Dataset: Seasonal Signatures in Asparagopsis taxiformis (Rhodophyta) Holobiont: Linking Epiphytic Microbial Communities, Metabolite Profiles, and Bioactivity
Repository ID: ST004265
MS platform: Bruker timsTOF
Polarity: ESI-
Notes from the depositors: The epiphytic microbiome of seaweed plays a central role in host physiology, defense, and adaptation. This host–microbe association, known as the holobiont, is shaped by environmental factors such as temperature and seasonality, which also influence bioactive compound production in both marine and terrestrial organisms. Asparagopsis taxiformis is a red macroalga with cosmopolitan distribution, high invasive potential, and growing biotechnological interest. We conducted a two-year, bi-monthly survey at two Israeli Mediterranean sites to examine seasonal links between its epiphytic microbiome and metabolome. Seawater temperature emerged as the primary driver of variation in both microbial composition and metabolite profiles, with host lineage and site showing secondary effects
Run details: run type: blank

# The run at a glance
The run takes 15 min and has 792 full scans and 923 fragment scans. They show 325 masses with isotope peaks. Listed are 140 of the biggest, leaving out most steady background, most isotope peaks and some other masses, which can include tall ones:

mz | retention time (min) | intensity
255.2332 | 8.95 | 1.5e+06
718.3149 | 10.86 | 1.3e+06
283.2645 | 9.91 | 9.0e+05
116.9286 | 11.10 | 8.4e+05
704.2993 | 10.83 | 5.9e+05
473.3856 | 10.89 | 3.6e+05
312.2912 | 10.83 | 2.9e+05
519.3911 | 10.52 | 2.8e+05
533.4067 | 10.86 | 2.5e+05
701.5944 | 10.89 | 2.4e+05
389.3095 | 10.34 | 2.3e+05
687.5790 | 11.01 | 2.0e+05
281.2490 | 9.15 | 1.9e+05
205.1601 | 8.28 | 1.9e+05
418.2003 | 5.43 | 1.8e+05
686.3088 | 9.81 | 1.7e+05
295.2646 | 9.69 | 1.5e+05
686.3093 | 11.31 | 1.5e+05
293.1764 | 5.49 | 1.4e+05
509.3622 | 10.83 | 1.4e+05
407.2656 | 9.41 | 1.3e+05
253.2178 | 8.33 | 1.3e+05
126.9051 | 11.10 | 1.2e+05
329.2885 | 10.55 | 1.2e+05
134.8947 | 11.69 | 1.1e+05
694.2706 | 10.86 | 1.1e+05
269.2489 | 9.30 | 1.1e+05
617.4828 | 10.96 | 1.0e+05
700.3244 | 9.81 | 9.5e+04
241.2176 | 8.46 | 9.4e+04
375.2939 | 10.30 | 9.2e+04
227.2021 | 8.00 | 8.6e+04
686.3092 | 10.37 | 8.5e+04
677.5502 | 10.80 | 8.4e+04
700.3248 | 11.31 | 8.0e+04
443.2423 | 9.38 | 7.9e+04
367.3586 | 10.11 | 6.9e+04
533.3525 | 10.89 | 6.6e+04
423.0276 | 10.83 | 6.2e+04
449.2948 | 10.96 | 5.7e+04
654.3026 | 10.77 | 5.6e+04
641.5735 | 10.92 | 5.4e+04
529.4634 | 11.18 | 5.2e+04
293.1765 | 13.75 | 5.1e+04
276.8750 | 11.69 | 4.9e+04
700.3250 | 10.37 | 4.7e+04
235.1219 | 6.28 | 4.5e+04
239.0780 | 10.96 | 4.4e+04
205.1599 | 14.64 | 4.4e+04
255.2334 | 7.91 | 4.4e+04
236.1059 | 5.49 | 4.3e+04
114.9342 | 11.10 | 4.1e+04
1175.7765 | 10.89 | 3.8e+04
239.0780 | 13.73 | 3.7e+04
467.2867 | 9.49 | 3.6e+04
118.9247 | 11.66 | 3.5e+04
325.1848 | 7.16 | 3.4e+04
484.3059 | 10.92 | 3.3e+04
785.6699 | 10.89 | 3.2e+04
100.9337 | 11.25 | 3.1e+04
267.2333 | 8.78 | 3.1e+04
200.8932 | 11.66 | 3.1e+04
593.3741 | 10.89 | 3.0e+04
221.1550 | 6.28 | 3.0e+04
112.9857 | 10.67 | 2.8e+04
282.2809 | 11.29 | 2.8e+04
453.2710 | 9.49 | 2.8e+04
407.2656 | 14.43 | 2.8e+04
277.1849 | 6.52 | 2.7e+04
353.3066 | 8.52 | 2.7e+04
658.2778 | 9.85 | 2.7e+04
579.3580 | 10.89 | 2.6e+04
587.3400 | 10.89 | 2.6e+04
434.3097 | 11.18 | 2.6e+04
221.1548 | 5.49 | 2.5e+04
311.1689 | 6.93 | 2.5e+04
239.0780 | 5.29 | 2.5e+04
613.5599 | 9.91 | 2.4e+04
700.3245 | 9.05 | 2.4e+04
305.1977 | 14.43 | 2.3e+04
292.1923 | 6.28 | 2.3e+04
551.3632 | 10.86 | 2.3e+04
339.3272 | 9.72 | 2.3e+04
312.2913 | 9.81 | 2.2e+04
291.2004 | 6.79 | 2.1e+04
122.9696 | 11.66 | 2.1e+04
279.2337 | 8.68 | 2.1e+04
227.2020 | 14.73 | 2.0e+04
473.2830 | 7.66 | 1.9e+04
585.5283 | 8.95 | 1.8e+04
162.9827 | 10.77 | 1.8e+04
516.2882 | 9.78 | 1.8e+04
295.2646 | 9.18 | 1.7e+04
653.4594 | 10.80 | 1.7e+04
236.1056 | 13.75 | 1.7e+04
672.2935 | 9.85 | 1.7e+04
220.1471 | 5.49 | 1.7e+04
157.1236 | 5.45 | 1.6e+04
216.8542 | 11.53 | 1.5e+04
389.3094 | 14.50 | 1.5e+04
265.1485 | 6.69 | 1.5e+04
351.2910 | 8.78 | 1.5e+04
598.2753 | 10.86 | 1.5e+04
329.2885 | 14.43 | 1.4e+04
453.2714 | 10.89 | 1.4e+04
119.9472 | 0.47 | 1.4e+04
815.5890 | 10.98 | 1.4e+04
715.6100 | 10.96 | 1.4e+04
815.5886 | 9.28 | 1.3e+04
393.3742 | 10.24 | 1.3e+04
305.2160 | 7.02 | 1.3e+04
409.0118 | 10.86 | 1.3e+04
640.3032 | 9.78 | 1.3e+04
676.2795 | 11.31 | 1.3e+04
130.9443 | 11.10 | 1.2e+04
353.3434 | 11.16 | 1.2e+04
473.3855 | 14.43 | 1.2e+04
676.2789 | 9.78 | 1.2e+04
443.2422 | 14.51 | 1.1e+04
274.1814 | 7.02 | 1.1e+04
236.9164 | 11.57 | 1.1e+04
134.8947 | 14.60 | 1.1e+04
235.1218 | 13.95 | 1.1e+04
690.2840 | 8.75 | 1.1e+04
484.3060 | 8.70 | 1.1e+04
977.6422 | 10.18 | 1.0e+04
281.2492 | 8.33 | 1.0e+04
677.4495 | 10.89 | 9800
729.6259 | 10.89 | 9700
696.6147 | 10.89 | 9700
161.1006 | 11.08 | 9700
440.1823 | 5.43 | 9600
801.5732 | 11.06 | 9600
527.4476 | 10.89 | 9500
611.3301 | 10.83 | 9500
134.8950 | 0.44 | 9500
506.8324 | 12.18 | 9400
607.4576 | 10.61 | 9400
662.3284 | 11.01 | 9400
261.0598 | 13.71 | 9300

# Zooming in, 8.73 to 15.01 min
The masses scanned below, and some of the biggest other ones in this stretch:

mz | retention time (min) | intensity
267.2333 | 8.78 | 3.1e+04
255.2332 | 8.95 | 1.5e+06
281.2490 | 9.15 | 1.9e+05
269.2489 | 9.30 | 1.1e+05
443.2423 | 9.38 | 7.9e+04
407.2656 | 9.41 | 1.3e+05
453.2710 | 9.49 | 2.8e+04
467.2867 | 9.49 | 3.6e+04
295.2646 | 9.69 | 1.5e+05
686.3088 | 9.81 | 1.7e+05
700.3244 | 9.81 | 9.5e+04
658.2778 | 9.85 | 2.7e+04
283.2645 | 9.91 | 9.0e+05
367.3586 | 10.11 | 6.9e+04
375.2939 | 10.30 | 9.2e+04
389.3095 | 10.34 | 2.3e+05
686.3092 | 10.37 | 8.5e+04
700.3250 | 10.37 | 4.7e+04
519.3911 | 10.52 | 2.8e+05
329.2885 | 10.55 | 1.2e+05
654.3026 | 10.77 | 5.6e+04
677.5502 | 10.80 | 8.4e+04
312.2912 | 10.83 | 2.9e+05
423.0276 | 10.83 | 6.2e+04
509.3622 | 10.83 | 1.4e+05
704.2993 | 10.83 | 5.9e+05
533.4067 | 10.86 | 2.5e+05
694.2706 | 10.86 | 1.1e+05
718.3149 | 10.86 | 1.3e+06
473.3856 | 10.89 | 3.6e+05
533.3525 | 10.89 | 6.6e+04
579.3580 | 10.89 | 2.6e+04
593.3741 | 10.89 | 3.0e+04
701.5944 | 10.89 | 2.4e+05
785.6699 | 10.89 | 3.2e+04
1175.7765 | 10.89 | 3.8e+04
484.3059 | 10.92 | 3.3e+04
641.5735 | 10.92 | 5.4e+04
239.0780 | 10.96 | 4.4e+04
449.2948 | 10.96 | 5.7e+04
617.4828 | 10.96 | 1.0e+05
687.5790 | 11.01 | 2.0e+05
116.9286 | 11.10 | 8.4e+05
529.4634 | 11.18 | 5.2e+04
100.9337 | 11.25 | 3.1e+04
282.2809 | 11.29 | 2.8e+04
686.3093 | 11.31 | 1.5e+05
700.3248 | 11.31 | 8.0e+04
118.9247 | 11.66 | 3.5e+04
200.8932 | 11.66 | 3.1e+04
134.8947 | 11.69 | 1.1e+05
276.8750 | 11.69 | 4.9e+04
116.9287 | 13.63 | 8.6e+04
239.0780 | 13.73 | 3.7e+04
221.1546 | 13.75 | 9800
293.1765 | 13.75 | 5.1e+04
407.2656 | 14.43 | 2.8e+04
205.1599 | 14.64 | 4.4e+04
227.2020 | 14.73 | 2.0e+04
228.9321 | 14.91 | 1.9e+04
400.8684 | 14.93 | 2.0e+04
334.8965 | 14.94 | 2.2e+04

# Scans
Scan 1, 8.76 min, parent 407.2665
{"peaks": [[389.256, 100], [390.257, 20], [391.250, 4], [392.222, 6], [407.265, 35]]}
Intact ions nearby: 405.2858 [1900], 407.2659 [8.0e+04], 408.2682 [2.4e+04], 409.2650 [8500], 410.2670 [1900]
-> Ion formula probably C20H39O8-. This scan alone may not settle the call. (p = 0.82).
Assigned peaks: 389.256 C20H37O7- (H2O lost); 407.265 precursor

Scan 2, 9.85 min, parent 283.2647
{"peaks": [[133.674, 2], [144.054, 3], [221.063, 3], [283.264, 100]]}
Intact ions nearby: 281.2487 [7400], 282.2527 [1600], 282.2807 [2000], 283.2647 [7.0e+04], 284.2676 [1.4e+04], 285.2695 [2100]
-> Ion formula C18H35O2-; adduct and structure open. This scan alone may not settle the call.

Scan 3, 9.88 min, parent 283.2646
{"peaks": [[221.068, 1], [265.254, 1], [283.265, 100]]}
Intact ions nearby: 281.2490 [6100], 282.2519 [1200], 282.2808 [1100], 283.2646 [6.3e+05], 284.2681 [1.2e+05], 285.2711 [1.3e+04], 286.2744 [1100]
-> Ion C18H35O2-, likely [M-H]- of C18H36O2; structure open. (p = 0.73). Likely class: Fatty Acyls. This scan alone may not settle the call.
Assigned peaks: 265.254 C18H33O- (H2O lost); 283.265 precursor

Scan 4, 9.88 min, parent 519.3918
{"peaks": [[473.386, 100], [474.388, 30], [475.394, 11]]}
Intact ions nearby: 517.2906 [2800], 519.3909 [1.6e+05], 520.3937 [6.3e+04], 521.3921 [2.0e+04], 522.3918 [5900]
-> Ion formula probably C28H55O8-. (p = 0.72).
Assigned peaks: 473.386 C27H53O6- (CH2O2 lost)

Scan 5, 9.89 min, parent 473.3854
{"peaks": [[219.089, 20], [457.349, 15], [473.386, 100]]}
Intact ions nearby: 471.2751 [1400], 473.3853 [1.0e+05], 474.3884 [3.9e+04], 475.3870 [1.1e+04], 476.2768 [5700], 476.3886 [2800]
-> Ion formula probably C27H53O6-. This ion alone may not settle the call.

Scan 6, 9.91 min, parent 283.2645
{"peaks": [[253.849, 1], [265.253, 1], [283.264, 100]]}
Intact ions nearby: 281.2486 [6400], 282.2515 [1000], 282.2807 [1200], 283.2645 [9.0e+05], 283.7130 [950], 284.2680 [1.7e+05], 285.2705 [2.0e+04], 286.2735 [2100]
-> Ion C18H35O2-, likely [M-H]- of C18H36O2; structure open. (p = 0.78). Likely class: Fatty Acyls. This scan alone may not settle the call.
Assigned peaks: 265.253 C18H33O- (H2O lost); 283.264 precursor

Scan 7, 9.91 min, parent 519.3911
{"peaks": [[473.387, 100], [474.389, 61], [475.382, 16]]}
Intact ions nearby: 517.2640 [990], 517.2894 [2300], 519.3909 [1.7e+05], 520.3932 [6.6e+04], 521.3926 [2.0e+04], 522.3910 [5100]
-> Ion formula probably C28H55O8-. This scan alone may not settle the call.

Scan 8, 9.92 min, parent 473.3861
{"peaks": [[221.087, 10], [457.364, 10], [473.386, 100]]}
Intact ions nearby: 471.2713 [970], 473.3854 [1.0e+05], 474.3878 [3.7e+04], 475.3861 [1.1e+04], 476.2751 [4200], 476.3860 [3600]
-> Ion formula probably C27H53O6-. This ion alone may not settle the call.

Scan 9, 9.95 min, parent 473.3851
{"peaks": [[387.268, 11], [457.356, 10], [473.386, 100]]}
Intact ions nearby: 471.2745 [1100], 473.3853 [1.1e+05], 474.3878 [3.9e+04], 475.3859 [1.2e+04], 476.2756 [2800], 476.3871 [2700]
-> Ion formula probably C27H53O6-. This ion alone may not settle the call.

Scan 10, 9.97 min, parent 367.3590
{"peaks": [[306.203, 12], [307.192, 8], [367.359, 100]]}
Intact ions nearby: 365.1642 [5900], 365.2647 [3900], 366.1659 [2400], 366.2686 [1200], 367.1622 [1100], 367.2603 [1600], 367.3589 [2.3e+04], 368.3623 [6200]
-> Ion formula C24H47O2-; adduct and structure open. This scan alone may not settle the call.

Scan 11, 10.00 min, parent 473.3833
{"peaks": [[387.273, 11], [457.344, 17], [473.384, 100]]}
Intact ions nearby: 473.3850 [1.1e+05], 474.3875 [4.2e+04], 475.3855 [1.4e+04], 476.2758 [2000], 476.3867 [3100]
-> Ion formula probably C27H53O6-. This ion alone may not settle the call.

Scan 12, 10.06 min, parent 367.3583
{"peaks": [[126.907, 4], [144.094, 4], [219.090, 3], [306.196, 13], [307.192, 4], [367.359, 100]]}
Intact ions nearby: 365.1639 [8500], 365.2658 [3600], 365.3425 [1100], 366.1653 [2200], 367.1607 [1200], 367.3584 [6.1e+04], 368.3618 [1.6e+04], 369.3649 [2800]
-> Ion formula C24H47O2-; adduct and structure open. This scan alone may not settle the call.

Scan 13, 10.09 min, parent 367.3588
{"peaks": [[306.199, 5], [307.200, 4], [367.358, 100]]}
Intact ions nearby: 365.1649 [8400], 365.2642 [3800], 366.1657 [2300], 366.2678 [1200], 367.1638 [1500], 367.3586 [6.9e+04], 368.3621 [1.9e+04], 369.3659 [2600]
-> Ion formula C24H47O2-; adduct and structure open. This scan alone may not settle the call.

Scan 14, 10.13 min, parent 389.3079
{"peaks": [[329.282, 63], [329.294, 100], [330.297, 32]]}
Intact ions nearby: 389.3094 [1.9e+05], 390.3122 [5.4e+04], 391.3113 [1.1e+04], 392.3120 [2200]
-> Ion formula probably C25H41O3-. This scan alone may not settle the call. Some main peaks are unassigned, so the spectrum may be mixed.

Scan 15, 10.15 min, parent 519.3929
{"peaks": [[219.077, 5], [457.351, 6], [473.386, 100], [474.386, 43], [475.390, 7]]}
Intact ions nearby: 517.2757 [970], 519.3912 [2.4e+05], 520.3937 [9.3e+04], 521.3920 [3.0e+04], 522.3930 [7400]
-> Ion formula C28H55O8-; adduct and structure open. This scan alone may not settle the call. (p = 0.91).
Assigned peaks: 473.386 C27H53O6- (CH2O2 lost)

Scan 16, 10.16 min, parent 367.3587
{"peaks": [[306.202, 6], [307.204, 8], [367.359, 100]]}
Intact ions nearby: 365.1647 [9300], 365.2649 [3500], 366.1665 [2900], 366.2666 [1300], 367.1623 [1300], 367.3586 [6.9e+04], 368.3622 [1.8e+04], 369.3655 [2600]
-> Ion formula probably C24H47O2-. This scan alone may not settle the call.

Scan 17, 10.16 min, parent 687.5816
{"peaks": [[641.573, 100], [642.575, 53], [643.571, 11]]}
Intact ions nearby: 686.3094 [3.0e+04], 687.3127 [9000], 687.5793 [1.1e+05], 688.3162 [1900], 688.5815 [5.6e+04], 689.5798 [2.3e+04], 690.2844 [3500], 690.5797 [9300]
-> Likely inorganic or metal-containing ion. (p = 0.80)

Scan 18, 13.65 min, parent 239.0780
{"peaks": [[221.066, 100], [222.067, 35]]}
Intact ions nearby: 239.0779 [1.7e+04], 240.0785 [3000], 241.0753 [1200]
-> Ion C8H15O8-, likely [M-H]- of C8H16O8; structure open. This scan alone may not settle the call. (p = 0.78).
Assigned peaks: 221.066 C8H13O7- (H2O lost)

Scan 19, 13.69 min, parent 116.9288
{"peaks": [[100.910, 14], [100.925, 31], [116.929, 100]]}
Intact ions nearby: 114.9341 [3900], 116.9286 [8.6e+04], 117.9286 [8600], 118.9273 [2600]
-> Likely inorganic or metal-containing ion. (p = 0.80)

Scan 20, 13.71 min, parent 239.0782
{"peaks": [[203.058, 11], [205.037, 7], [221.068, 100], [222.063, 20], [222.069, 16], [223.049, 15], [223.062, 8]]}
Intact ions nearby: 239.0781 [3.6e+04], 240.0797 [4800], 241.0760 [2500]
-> Ion formula probably C8H15O8-. This scan alone may not settle the call.

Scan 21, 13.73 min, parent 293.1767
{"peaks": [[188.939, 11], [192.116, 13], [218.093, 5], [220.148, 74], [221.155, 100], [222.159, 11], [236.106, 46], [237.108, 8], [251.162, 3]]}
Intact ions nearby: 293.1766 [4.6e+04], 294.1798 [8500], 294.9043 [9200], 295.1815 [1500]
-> [M-H]- of C17H26O4; a weak lead is CC(C)(C)C1=CC(O)(CCC(=O)O)C=C(C(C)(C)C)C1=O or something close to it. (p = 0.51).
Structure candidates for C17H26O4 [M-H]-, most likely first: 34% CC(C)(C)C1=CC(O)(CCC(=O)O)C=C(C(C)(C)C)C1=O; 10% 2-(3,5-ditert-butyl-4-hydroxyphenoxy)propanoic acid, CC(Oc1cc(C(C)(C)C)c(O)c(C(C)(C)C)c1)C(=O)O; 56% other
Assigned peaks: 192.116 C12H16O2-•; 220.148 C14H20O2-•; 221.155 C14H21O2- (C3H4O2 lost); 236.106 C13H16O4-•

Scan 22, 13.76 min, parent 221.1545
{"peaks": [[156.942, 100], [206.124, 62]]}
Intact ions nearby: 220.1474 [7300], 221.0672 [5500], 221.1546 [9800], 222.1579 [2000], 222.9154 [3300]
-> Ion formula C14H21O2-; adduct and structure open. May be an in-source fragment. Some main peaks are unassigned, so the spectrum may be mixed.

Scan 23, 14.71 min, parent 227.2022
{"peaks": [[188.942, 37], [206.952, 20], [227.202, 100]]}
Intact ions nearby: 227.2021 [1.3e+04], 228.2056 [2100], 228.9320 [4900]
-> Ion formula probably C14H27O2-.

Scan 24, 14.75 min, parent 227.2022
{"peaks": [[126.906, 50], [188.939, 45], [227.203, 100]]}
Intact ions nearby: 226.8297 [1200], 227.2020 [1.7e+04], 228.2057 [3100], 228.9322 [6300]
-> Ion formula probably C14H27O2-.

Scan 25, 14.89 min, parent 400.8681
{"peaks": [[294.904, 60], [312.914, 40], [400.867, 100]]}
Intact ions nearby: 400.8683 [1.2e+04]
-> Likely inorganic or metal-containing ion. This scan alone may not settle the call. (p = 0.78)

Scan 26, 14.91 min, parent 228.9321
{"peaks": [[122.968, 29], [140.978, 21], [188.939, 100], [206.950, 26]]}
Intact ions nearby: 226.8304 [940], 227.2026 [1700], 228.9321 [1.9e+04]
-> Likely inorganic or metal-containing ion. This scan alone may not settle the call. (p = 0.78)

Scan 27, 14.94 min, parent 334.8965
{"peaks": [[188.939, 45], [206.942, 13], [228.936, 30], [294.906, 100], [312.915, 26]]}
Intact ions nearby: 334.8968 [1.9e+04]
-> Likely inorganic or metal-containing ion. (p = 0.80)

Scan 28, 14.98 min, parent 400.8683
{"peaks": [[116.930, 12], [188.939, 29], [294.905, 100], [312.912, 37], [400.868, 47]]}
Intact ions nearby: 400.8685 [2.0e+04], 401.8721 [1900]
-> Likely inorganic or metal-containing ion. (p = 0.80)

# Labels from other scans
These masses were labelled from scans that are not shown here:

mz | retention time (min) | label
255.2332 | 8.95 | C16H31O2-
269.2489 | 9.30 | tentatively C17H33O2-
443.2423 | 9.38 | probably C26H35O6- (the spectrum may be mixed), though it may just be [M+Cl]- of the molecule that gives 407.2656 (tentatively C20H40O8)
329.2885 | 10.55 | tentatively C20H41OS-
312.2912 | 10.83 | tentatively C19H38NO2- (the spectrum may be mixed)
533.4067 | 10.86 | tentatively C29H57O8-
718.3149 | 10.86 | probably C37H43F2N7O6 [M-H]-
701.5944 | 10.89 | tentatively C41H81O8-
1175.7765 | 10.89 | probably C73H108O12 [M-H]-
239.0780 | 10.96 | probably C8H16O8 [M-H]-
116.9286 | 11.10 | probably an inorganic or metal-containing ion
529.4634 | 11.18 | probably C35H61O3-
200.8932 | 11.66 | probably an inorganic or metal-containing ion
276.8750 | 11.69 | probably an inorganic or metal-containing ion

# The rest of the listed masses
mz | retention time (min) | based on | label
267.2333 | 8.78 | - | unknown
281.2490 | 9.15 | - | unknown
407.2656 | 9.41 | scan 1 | tentatively C20H39O8-, which with 453.2710 fits [M-H]- of C20H40O8
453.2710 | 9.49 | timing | probably [M+HCOO]- of the molecule that gives 407.2656 (tentatively C20H40O8)
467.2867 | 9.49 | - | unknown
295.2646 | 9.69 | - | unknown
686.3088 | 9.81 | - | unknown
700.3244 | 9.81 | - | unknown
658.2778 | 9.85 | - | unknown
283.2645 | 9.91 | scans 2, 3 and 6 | probably C18H36O2 [M-H]-
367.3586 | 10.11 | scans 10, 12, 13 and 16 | probably C24H47O2-
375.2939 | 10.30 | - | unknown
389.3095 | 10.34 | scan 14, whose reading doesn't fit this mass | unknown
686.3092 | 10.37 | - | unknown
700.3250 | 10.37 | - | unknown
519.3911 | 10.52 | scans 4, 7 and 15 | tentatively C28H55O8-
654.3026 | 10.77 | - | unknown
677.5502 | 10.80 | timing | probably [M+Cl]- of the molecule that gives 701.5944 (tentatively C39H78O6)
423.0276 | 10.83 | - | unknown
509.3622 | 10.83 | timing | probably [M+Cl]- of the molecule that gives 533.4067 (tentatively C27H54O6)
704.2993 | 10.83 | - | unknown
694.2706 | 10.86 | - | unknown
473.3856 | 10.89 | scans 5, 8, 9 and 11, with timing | probably [M-H]- of the molecule that gives 533.4067 (tentatively C27H54O6)
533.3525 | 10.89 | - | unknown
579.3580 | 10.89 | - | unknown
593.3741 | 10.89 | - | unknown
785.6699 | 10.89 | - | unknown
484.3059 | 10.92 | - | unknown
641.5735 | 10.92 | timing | probably [M-H]- of the molecule that gives 701.5944 (tentatively C39H78O6)
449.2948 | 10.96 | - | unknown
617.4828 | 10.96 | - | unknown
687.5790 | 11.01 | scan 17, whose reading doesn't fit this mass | unknown
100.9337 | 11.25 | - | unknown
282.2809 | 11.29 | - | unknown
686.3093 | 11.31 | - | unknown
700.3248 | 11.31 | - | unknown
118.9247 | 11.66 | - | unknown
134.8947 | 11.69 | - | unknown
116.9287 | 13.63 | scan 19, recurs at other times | probably an inorganic or metal-containing ion (perhaps background, or a peak's tail)
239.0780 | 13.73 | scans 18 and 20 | probably C8H16O8 [M-H]-
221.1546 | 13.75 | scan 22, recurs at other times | probably C14H21O2- (the spectrum may be mixed) (perhaps background, or a peak's tail)
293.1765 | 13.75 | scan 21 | tentatively CC(C)(C)C1=CC(O)(CCC(=O)O)C=C(C(C)(C)C)C1=O or an isomer, C17H26O4 [M-H]-, usually a lab contaminant
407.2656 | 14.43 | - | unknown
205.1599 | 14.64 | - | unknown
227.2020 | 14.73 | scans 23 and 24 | tentatively C14H27O2-
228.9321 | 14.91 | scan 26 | probably an inorganic or metal-containing ion
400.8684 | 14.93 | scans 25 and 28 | probably an inorganic or metal-containing ion
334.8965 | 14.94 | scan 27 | probably an inorganic or metal-containing ion

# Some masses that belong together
- At 9.41 min, 2 masses probably come from one molecule, C20H40O8: 407.2656 [M-H]- and 453.2710 [M+HCOO]-.
- At 10.86 min, 3 masses probably come from one molecule, C27H54O6: 533.4067 [M+CH3COO]-, 473.3856 [M-H]- and 509.3622 [M+Cl]-.
- At 10.89 min, 3 masses probably come from one molecule, C39H78O6: 701.5944 [M+CH3COO]-, 641.5735 [M-H]- and 677.5502 [M+Cl]-.